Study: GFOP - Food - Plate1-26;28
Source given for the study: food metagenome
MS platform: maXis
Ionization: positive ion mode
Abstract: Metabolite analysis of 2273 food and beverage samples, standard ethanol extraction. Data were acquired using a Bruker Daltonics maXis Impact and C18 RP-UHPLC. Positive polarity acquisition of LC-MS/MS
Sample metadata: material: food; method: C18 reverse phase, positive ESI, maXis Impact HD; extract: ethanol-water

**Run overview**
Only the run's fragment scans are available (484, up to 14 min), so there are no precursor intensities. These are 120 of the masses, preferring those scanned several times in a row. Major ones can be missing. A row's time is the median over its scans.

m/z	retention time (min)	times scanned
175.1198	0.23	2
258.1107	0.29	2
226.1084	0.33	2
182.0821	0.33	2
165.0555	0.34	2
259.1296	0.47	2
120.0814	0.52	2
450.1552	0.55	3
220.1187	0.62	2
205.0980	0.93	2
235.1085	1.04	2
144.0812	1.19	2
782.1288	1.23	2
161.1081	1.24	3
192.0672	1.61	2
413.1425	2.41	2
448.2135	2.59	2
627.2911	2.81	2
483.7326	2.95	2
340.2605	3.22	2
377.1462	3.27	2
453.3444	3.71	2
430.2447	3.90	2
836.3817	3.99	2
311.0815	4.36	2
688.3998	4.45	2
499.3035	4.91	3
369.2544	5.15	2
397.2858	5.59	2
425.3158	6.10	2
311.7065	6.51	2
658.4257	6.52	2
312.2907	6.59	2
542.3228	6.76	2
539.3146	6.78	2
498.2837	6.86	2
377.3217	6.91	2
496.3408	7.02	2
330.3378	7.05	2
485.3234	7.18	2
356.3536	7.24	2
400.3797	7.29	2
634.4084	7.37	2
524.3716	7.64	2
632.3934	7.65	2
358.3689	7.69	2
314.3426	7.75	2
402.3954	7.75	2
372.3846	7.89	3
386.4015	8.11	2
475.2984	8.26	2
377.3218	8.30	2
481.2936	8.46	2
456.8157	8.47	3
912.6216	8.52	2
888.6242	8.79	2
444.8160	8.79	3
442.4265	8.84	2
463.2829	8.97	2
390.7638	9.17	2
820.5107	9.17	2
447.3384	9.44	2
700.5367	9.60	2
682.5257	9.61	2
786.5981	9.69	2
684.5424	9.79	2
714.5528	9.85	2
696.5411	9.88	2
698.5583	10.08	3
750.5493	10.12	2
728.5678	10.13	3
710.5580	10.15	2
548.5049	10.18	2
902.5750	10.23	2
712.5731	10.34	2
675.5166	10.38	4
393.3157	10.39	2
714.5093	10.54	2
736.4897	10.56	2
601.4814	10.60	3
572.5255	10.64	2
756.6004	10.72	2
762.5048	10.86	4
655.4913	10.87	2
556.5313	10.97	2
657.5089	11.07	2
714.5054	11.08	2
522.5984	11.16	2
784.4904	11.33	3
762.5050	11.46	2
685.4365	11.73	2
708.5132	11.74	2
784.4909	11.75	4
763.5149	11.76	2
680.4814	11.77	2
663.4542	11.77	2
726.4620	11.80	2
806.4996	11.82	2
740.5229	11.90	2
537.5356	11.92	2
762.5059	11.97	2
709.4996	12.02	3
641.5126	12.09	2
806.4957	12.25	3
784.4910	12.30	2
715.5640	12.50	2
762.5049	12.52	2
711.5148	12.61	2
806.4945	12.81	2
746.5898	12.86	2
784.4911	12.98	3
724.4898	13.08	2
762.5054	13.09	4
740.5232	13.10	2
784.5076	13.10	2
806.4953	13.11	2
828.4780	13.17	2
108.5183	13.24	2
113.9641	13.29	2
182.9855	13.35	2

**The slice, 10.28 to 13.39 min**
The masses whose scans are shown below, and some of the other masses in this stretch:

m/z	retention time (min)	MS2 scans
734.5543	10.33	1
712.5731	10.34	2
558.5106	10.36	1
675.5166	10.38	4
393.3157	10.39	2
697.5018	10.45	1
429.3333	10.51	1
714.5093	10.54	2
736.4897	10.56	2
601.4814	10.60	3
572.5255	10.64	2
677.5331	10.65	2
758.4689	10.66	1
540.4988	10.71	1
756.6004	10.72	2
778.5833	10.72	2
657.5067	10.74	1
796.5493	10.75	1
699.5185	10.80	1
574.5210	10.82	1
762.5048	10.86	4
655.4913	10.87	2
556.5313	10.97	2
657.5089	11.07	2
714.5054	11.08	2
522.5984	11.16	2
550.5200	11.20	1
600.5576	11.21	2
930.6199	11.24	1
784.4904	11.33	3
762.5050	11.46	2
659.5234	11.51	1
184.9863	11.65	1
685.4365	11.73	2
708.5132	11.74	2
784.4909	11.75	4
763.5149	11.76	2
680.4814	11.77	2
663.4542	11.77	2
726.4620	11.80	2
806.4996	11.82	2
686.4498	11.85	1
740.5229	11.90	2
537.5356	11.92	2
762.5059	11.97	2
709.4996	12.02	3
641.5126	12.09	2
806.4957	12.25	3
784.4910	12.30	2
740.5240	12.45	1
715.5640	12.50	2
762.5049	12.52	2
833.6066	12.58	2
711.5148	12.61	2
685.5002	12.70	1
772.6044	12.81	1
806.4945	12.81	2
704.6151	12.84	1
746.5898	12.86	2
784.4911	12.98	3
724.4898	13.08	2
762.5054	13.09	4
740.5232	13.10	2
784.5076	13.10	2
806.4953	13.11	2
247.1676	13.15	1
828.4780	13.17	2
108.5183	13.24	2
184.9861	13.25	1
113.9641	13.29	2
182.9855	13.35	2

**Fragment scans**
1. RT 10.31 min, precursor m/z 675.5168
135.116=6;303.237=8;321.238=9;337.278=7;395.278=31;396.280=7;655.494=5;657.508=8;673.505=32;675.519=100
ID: Tentative composition C39H72NaO7+. A better scan would help confirm this.

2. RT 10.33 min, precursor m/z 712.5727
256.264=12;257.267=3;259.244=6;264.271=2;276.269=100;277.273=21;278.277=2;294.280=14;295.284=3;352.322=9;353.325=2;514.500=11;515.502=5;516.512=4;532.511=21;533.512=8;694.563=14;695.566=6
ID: Likely formula C41H77NO8 ([M+H]+, ion C41H78NO8+). Estimated probability 0.97. Class: Sphingolipids.
Peak formulas, by exact mass: 694.563: C41H76NO7+ loss of H2O | 532.511: C35H66NO2+ | 514.500: C35H64NO+ | 352.322: C22H42NO2+ | 294.280: C19H36NO+ | 276.269: C19H34N+ | 259.244: C19H31+ | 256.264: C16H34NO+

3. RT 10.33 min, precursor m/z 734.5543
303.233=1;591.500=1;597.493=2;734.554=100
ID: Appears at about the same time as scan 2, and together they fit one molecule, C41H77NO8, as [M+H]+ there and [M+Na]+ here. Likely the lipid HexCer 35:2;O2 (C41H77NO8, [M+Na]+). Another ion of the same compound would help confirm this. Estimated probability 0.86.

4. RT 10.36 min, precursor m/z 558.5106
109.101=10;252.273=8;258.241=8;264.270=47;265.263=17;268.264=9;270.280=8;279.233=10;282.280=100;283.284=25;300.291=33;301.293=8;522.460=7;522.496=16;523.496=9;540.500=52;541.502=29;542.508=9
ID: Likely the lipid Cer 33:0;O4 (C33H67NO5, [M+H]+). Estimated probability 0.83.
Peak formulas, by exact mass: 540.500: C33H66NO4+ loss of H2O | 300.291: C18H38NO2+ | 282.280: C18H36NO+ | 279.233: C18H31O2+ | 270.280: C17H36NO+ | 268.264: C17H34NO+ | 264.270: C18H34N+

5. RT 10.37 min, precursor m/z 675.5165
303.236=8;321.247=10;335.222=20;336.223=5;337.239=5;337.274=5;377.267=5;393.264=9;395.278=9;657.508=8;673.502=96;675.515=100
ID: Formula candidates: C36H71N2O9+, score 0.85. Top candidate: [M+H]+ of C36H70N2O9. Under C36H71N2O9+: fragments: 657.508 C36H69N2O8+, 395.278 C18H39N2O7+, 393.264 C18H37N2O7+, 377.267 C18H37N2O6+, 337.239 C20H33O4+, 335.222 C20H31O4+. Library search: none.

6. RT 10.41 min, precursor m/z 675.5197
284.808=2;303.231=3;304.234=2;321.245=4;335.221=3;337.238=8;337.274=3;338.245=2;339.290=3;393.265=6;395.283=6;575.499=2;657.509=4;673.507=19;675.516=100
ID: Tentative composition C39H72NaO7+. A better scan would help confirm this. Estimated probability 0.70.
Peak formulas, by exact mass: 675.516: precursor | 657.509: C39H70NaO6+ loss of H2O | 395.283: C23H39O5+ | 335.221: C18H32NaO4+ | 321.245: C20H33O3+ | 303.231: C18H32NaO2+

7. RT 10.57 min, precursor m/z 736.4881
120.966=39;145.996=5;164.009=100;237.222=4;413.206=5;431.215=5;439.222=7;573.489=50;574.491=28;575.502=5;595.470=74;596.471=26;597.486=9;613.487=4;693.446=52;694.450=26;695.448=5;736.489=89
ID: Likely formula C39H72NO8P ([M+Na]+, ion C39H72NNaO8P+). Estimated probability 0.97. Class: Glycerophospholipids.
Peak formulas, by exact mass: 736.489: precursor | 694.450: C36H66NNaO8P+ loss of C3H6 | 595.470: C37H64NaO4+ | 237.222: C16H29O+ | 164.009: C2H8NNaO4P+

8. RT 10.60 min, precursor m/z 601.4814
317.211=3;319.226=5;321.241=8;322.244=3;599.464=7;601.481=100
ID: Tentative composition C36H66NaO5+. Estimated probability 0.81.
Peak formulas, by exact mass: 601.481: precursor | 321.241: C18H34NaO3+ | 319.226: C18H32NaO3+ | 317.211: C18H30NaO3+
Structure candidates for C36H66O5 [M+Na]+, most likely first: CCCCCCC(CC=CCCCCCCCC(=O)O)OC(CC=CCCCCCCCC(=O)O)CCCCCC, p=12% | none of these, p=88%

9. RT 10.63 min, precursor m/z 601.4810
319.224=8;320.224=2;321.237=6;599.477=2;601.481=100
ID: Tentative composition C36H66NaO5+. A better scan would help confirm this.

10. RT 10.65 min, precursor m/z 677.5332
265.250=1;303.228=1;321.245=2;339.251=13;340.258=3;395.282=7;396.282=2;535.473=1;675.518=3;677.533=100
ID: Tentative composition C39H74NaO7+.
Peak formulas, by exact mass: 677.533: precursor | 395.282: C23H39O5+ | 339.251: C18H36NaO4+ | 321.245: C20H33O3+

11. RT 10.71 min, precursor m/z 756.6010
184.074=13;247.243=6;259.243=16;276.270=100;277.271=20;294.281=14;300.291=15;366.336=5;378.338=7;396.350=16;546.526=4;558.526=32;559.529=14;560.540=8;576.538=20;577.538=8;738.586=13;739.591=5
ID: Likely formula C43H81NO9 ([M+H]+, ion C43H82NO9+). Estimated probability 0.99. Class: Sphingolipids.
Peak formulas, by exact mass: 577.538: C41H69O+ | 576.538: C37H70NO3+ | 558.526: C37H68NO2+ | 546.526: C36H68NO2+ | 396.350: C24H46NO3+ | 378.338: C24H44NO2+ | 300.291: C18H38NO2+ | 294.281: C19H36NO+ | 276.270: C19H34N+ | 259.243: C19H31+ | 247.243: C18H31+

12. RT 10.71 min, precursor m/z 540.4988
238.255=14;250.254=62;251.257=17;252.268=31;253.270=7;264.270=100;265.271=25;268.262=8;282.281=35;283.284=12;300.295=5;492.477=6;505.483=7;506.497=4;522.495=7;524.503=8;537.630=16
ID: Formula candidates: C33H66NO4+, score 0.62. Under C33H66NO4+: assigned ions: 282.281 C18H36NO+, 264.270 C18H34N+, 250.254 C17H32N+, 238.255 C16H32N+. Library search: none.

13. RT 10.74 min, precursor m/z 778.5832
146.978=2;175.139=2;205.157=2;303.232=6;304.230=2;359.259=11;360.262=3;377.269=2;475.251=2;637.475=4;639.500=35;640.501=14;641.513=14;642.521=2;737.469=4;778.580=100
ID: Comes out with scan 11, and together they fit one molecule, C43H81NO9, as [M+H]+ there and [M+Na]+ here. Likely the lipid HexCer 37:2;O3 (C43H81NO9, [M+Na]+). Another ion of the same compound would help confirm this. Estimated probability 0.86.
Peak formulas, by exact mass: 778.580: precursor | 641.513: C39H70NaO5+ | 639.500: C41H67O5+ | 304.230: C19H30NO2+ | 205.157: C12H22NaO+

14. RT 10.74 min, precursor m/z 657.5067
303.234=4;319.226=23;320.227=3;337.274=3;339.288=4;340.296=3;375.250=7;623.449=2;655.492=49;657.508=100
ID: The ion is C39H70NaO6+.

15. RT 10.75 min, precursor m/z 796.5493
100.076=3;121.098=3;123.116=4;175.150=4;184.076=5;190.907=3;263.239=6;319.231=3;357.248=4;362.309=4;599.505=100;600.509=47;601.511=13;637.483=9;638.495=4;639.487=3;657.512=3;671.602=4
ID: Tentative composition C42H80NNaO9P+. Another ion of the same compound would help confirm this. Estimated probability 0.51.
Peak formulas, by exact mass: 263.239: C18H31O+ | 184.076: C12H10NO+

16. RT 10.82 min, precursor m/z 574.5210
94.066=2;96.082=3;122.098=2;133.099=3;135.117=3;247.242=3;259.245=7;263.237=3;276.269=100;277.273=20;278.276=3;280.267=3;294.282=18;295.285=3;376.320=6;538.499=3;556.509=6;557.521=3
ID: [M+H]+ of Cer 37:4;O2, C37H67NO3. Estimated probability 0.90.
Peak formulas, by exact mass: 556.509: C37H66NO2+ loss of H2O | 294.282: C19H36NO+ | 276.269: C19H34N+ | 259.245: C19H31+

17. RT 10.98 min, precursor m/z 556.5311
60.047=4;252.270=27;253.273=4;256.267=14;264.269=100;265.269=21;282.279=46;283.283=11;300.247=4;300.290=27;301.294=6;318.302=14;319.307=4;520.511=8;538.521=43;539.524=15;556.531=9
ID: A weak lead: Cer 34:0;O3, C34H69NO4, [M+H]+. Estimated probability 0.59.
Peak formulas, by exact mass: 556.531: precursor | 538.521: C34H68NO3+ loss of H2O | 520.511: C34H66NO2+ loss of 2 H2O | 318.302: C18H40NO3+ | 300.290: C18H38NO2+ | 282.279: C18H36NO+ | 264.269: C18H34N+ | 256.267: C16H34NO+ | 252.270: C17H34N+

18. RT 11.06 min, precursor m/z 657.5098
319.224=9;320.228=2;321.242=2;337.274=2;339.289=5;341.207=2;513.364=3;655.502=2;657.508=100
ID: Likely formula C39H70O6 ([M+Na]+, ion C39H70NaO6+). Estimated probability 0.93.
Peak formulas, by exact mass: 321.242: C18H34NaO3+ | 319.224: C18H32NaO3+

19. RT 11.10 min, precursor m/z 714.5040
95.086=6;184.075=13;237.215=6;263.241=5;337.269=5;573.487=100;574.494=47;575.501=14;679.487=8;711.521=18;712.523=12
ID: The ion is C39H73NO8P+. A better scan would help confirm this.

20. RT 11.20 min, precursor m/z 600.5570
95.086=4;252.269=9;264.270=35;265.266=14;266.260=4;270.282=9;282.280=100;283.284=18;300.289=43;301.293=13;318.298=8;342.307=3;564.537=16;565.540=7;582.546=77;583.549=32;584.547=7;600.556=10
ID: Likely formula C36H73NO5 ([M+H]+, ion C36H74NO5+). Estimated probability 0.97.
Peak formulas, by exact mass: 600.556: precursor | 582.546: C36H72NO4+ loss of H2O | 564.537: C36H70NO3+ loss of 2 H2O | 282.280: C18H36NO+ | 270.282: C17H36NO+ | 264.270: C18H34N+ | 252.269: C17H34N+ | 95.086: C7H11+

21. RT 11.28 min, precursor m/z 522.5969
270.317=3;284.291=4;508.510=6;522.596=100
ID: Tentative composition C36H76N+.

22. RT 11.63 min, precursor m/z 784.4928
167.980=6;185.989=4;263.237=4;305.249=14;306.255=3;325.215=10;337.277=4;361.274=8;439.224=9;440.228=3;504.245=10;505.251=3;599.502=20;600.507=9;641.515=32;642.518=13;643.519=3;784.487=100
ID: No confident formula. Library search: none.

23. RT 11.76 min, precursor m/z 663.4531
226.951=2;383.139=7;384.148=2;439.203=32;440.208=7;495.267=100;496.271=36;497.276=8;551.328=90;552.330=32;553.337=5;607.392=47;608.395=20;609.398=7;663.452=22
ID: [M+H]+, C42H63O4P, c1cc(C(C)(C)C)cc(C(C)(C)C)c1OP(=O)(Oc1ccc(C(C)(C)C)cc1C(C)(C)C)Oc1ccc(C(C)(C)C)cc1C(C)(C)C, Tris(2,4-di-tert-butylphenyl)phosphate [level 2]. (Organic phosphoric acids and derivatives).
Peak formulas, by exact mass: 663.452: precursor | 607.392: C38H56O4P+ loss of C4H8 | 495.267: C30H40O4P+

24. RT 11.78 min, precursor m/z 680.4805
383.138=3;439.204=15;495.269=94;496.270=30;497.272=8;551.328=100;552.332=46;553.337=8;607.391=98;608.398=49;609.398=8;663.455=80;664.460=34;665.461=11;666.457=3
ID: Appears at about the same time as scan 23, and the two masses fit one molecule, C42H63O4P, as [M+H]+ there and [M+NH4]+ here. Likely Tris(2,4-di-tert-butylphenyl)phosphate, CC(C)(C)c1ccc(OP(=O)(Oc2ccc(C(C)(C)C)cc2C(C)(C)C)Oc2ccc(C(C)(C)C)cc2C(C)(C)C)c(C(C)(C)C)c1 (C42H63O4P, [M+NH4]+). Estimated probability 0.80. Class: Organic phosphoric acids and derivatives.
Peak formulas, by exact mass: 663.455: C42H64O4P+ loss of NH3 | 607.391: C38H56O4P+ loss of C4H11N | 551.328: C34H48O4P+ | 495.269: C30H40O4P+ | 439.204: C26H32O4P+
Structure candidates for C42H63O4P [M+NH4]+, most likely first: Tris(2,4-di-tert-butylphenyl)phosphate, CC(C)(C)c1ccc(OP(=O)(Oc2ccc(C(C)(C)C)cc2C(C)(C)C)Oc2ccc(C(C)(C)C)cc2C(C)(C)C)c(C(C)(C)C)c1, p=80% | none of these, p=20%

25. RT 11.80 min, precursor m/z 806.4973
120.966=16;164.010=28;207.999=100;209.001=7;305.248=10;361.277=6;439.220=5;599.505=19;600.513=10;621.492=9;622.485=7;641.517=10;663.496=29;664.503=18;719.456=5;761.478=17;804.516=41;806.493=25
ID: Likely formula C42H74NO10P ([M+Na]+, ion C42H74NNaO10P+). Estimated probability 0.96. Class: Glycerophospholipids.
Peak formulas, by exact mass: 806.493: precursor | 761.478: C41H71NaO9P+ loss of CH3NO | 361.277: C23H37O3+ | 207.999: C3H8NNaO6P+

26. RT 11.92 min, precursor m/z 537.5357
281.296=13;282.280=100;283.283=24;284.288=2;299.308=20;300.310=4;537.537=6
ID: Tentatively N-[2-(hexadecanoylamino)ethyl]hexadecanamide, CCCCCCCCCCCCCCCC(=O)NCCNC(=O)CCCCCCCCCCCCCCC or a related isomer (C34H68N2O2, [M+H]+). Estimated probability 0.68. Class: Fatty Acyls.
Peak formulas, by exact mass: 537.537: precursor | 299.308: C18H39N2O+ | 282.280: C18H36NO+ | 281.296: C18H37N2+

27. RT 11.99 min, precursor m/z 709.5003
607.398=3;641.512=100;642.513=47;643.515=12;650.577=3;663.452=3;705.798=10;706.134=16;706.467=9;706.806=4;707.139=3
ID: Formula candidates: C37H74O10P+, score 0.09. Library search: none.

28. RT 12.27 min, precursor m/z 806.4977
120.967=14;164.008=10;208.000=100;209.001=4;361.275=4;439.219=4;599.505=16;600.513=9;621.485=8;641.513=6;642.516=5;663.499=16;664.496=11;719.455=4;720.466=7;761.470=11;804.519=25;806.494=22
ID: Likely formula C42H74NO10P ([M+Na]+, ion C42H74NNaO10P+). Estimated probability 0.97. Class: Glycerophospholipids.
Peak formulas, by exact mass: 806.494: precursor | 208.000: C3H8NNaO6P+ | 164.008: C6H5NaO4+•

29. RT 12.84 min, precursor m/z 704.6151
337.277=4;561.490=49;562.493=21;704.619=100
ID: A weak lead: Cer 42:1;O4, C42H83NO5, [M+Na]+. Another ion of the same compound would help confirm this. Estimated probability 0.50.
Peak formulas, by exact mass: 704.619: precursor | 561.490: C34H66NaO4+ | 337.277: C21H37O3+

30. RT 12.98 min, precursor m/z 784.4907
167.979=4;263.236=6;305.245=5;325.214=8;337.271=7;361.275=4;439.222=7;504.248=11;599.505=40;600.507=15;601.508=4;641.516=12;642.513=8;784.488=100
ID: Tentative composition C43H72NNaO8P+. Another ion of the same compound would help confirm this. Estimated probability 0.55.
Peak formulas, by exact mass: 784.488: precursor | 504.248: C25H40NNaO6P+ | 305.245: C18H34NaO2+ | 263.236: C16H32NaO+

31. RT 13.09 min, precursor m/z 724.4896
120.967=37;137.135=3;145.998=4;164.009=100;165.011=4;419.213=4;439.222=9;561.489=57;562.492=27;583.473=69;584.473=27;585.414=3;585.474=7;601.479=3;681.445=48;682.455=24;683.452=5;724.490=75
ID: Likely formula C38H72NO8P ([M+Na]+, ion C38H72NNaO8P+). Estimated probability 0.98. Class: Glycerophospholipids.
Peak formulas, by exact mass: 724.490: precursor | 583.473: C36H64NaO4+ | 439.222: C21H37NaO6P+ | 164.009: C2H8NNaO4P+ | 145.998: C2H6NNaO3P+

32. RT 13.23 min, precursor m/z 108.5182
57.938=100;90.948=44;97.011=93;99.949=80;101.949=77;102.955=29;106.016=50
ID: Likely inorganic or metal-containing ion. A better scan would help confirm this. Estimated probability 0.65.

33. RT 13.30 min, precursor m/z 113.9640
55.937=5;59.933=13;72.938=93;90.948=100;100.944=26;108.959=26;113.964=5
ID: Likely inorganic or metal-containing ion. Estimated probability 0.80.

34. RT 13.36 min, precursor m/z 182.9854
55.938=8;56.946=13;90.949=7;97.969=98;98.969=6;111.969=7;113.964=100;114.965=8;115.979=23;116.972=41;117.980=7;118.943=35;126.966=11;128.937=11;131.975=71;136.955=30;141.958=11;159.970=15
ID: Likely inorganic or metal-containing ion. Estimated probability 0.80.

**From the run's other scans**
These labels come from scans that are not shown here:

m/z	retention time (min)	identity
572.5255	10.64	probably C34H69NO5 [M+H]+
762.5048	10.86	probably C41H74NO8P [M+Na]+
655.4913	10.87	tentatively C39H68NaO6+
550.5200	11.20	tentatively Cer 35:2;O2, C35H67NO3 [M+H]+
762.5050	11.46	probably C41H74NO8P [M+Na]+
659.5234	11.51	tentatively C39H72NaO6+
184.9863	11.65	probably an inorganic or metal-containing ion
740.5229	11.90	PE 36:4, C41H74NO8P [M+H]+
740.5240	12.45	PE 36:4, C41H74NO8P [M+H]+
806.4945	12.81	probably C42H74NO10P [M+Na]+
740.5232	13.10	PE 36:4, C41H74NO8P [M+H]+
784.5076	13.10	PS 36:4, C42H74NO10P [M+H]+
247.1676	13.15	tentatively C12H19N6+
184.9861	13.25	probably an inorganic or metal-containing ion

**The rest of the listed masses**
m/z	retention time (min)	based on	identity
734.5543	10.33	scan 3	likely HexCer 35:2;O2, C41H77NO8 [M+Na]+
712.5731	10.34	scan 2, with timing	probably [M+H]+ of the molecule that gives 734.5543 (likely HexCer 35:2;O2)
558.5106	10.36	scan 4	likely Cer 33:0;O4, C33H67NO5 [M+H]+
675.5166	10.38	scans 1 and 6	tentatively C39H72NaO7+
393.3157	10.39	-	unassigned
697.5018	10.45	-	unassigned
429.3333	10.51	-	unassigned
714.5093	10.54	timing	probably [M+H]+ of the molecule that gives 736.4897 (C39H72NO8P)
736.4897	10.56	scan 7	probably C39H72NO8P [M+Na]+
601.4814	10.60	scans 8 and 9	tentatively C36H66NaO5+
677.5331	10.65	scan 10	tentatively C39H74NaO7+
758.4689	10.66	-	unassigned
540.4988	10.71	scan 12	unassigned
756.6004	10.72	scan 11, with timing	probably [M+H]+ of the molecule that gives 778.5833 (likely HexCer 37:2;O3)
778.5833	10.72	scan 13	likely HexCer 37:2;O3, C43H81NO9 [M+Na]+
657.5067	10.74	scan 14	probably C39H70NaO6+
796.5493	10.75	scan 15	tentatively C42H80NNaO9P+
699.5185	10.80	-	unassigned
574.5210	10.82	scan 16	Cer 37:4;O2, C37H67NO3 [M+H]+
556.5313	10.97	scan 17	tentatively Cer 34:0;O3, C34H69NO4 [M+H]+
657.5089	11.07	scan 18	probably C39H70O6 [M+Na]+
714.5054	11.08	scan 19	probably C39H73NO8P+
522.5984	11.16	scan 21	tentatively C36H76N+
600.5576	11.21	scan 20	probably C36H73NO5 [M+H]+
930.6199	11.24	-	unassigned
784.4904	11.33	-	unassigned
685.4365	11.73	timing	probably [M+Na]+ of the molecule that gives 663.4542 (putatively Tris(2,4-di-tert-butylphenyl)phosphate), usually a lab contaminant
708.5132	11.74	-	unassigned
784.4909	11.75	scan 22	unassigned
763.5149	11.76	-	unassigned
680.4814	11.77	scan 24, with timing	probably [M+NH4]+ of the molecule that gives 663.4542 (putatively Tris(2,4-di-tert-butylphenyl)phosphate), usually a lab contaminant
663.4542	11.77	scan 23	putatively Tris(2,4-di-tert-butylphenyl)phosphate, C42H63O4P [M+H]+, usually a lab contaminant
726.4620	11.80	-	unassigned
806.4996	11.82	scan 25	probably C42H74NO10P [M+Na]+
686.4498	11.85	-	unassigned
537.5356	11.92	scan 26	tentatively N-[2-(hexadecanoylamino)ethyl]hexadecanamide or an isomer, C34H68N2O2 [M+H]+, usually a lab contaminant
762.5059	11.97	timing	probably [M+Na]+ of the molecule that gives 740.5229 (PE 36:4)
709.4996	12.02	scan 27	unassigned
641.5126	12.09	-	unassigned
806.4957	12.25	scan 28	probably C42H74NO10P [M+Na]+
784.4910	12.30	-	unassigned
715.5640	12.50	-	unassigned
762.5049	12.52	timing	probably [M+Na]+ of the molecule that gives 740.5240 (PE 36:4)
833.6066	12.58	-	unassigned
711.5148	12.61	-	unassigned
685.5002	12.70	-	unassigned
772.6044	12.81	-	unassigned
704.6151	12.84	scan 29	tentatively Cer 42:1;O4, C42H83NO5 [M+Na]+
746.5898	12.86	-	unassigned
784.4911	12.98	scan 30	tentatively C43H72NNaO8P+
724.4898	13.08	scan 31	probably C38H72NO8P [M+Na]+
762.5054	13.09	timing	probably [M+Na]+ of the molecule that gives 740.5232 (PE 36:4)
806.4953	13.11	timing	probably [M+Na]+ of the molecule that gives 784.5076 (PS 36:4)
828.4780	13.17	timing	probably [M+2Na-H]+ of the molecule that gives 784.5076 (PS 36:4)
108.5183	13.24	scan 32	probably an inorganic or metal-containing ion
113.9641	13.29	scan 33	probably an inorganic or metal-containing ion
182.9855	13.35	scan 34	probably an inorganic or metal-containing ion

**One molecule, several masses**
- At 10.33 min, 2 masses probably come from one molecule, likely HexCer 35:2;O2 (C41H77NO8): 734.5543 [M+Na]+ and 712.5731 [M+H]+.
- At 10.56 min, 2 masses probably come from one molecule, C39H72NO8P: 736.4897 [M+Na]+ and 714.5093 [M+H]+.
- At 10.72 min, 2 masses probably come from one molecule, likely HexCer 37:2;O3 (C43H81NO9): 778.5833 [M+Na]+ and 756.6004 [M+H]+.
- At 11.77 min, 3 masses probably come from one molecule, putatively Tris(2,4-di-tert-butylphenyl)phosphate (C42H63O4P), usually a lab contaminant: 663.4542 [M+H]+, 685.4365 [M+Na]+ and 680.4814 [M+NH4]+.
- At 11.90 min, 2 masses probably come from one molecule, PE 36:4 (C41H74NO8P): 740.5229 [M+H]+ and 762.5059 [M+Na]+.
- At 12.45 min, 2 masses probably come from one molecule, PE 36:4 (C41H74NO8P): 740.5240 [M+H]+ and 762.5049 [M+Na]+.
- At 13.10 min, 2 masses probably come from one molecule, PE 36:4 (C41H74NO8P): 740.5232 [M+H]+ and 762.5054 [M+Na]+.
- At 13.10 min, 3 masses probably come from one molecule, PS 36:4 (C42H74NO10P): 784.5076 [M+H]+, 806.4953 [M+Na]+ and 828.4780 [M+2Na-H]+.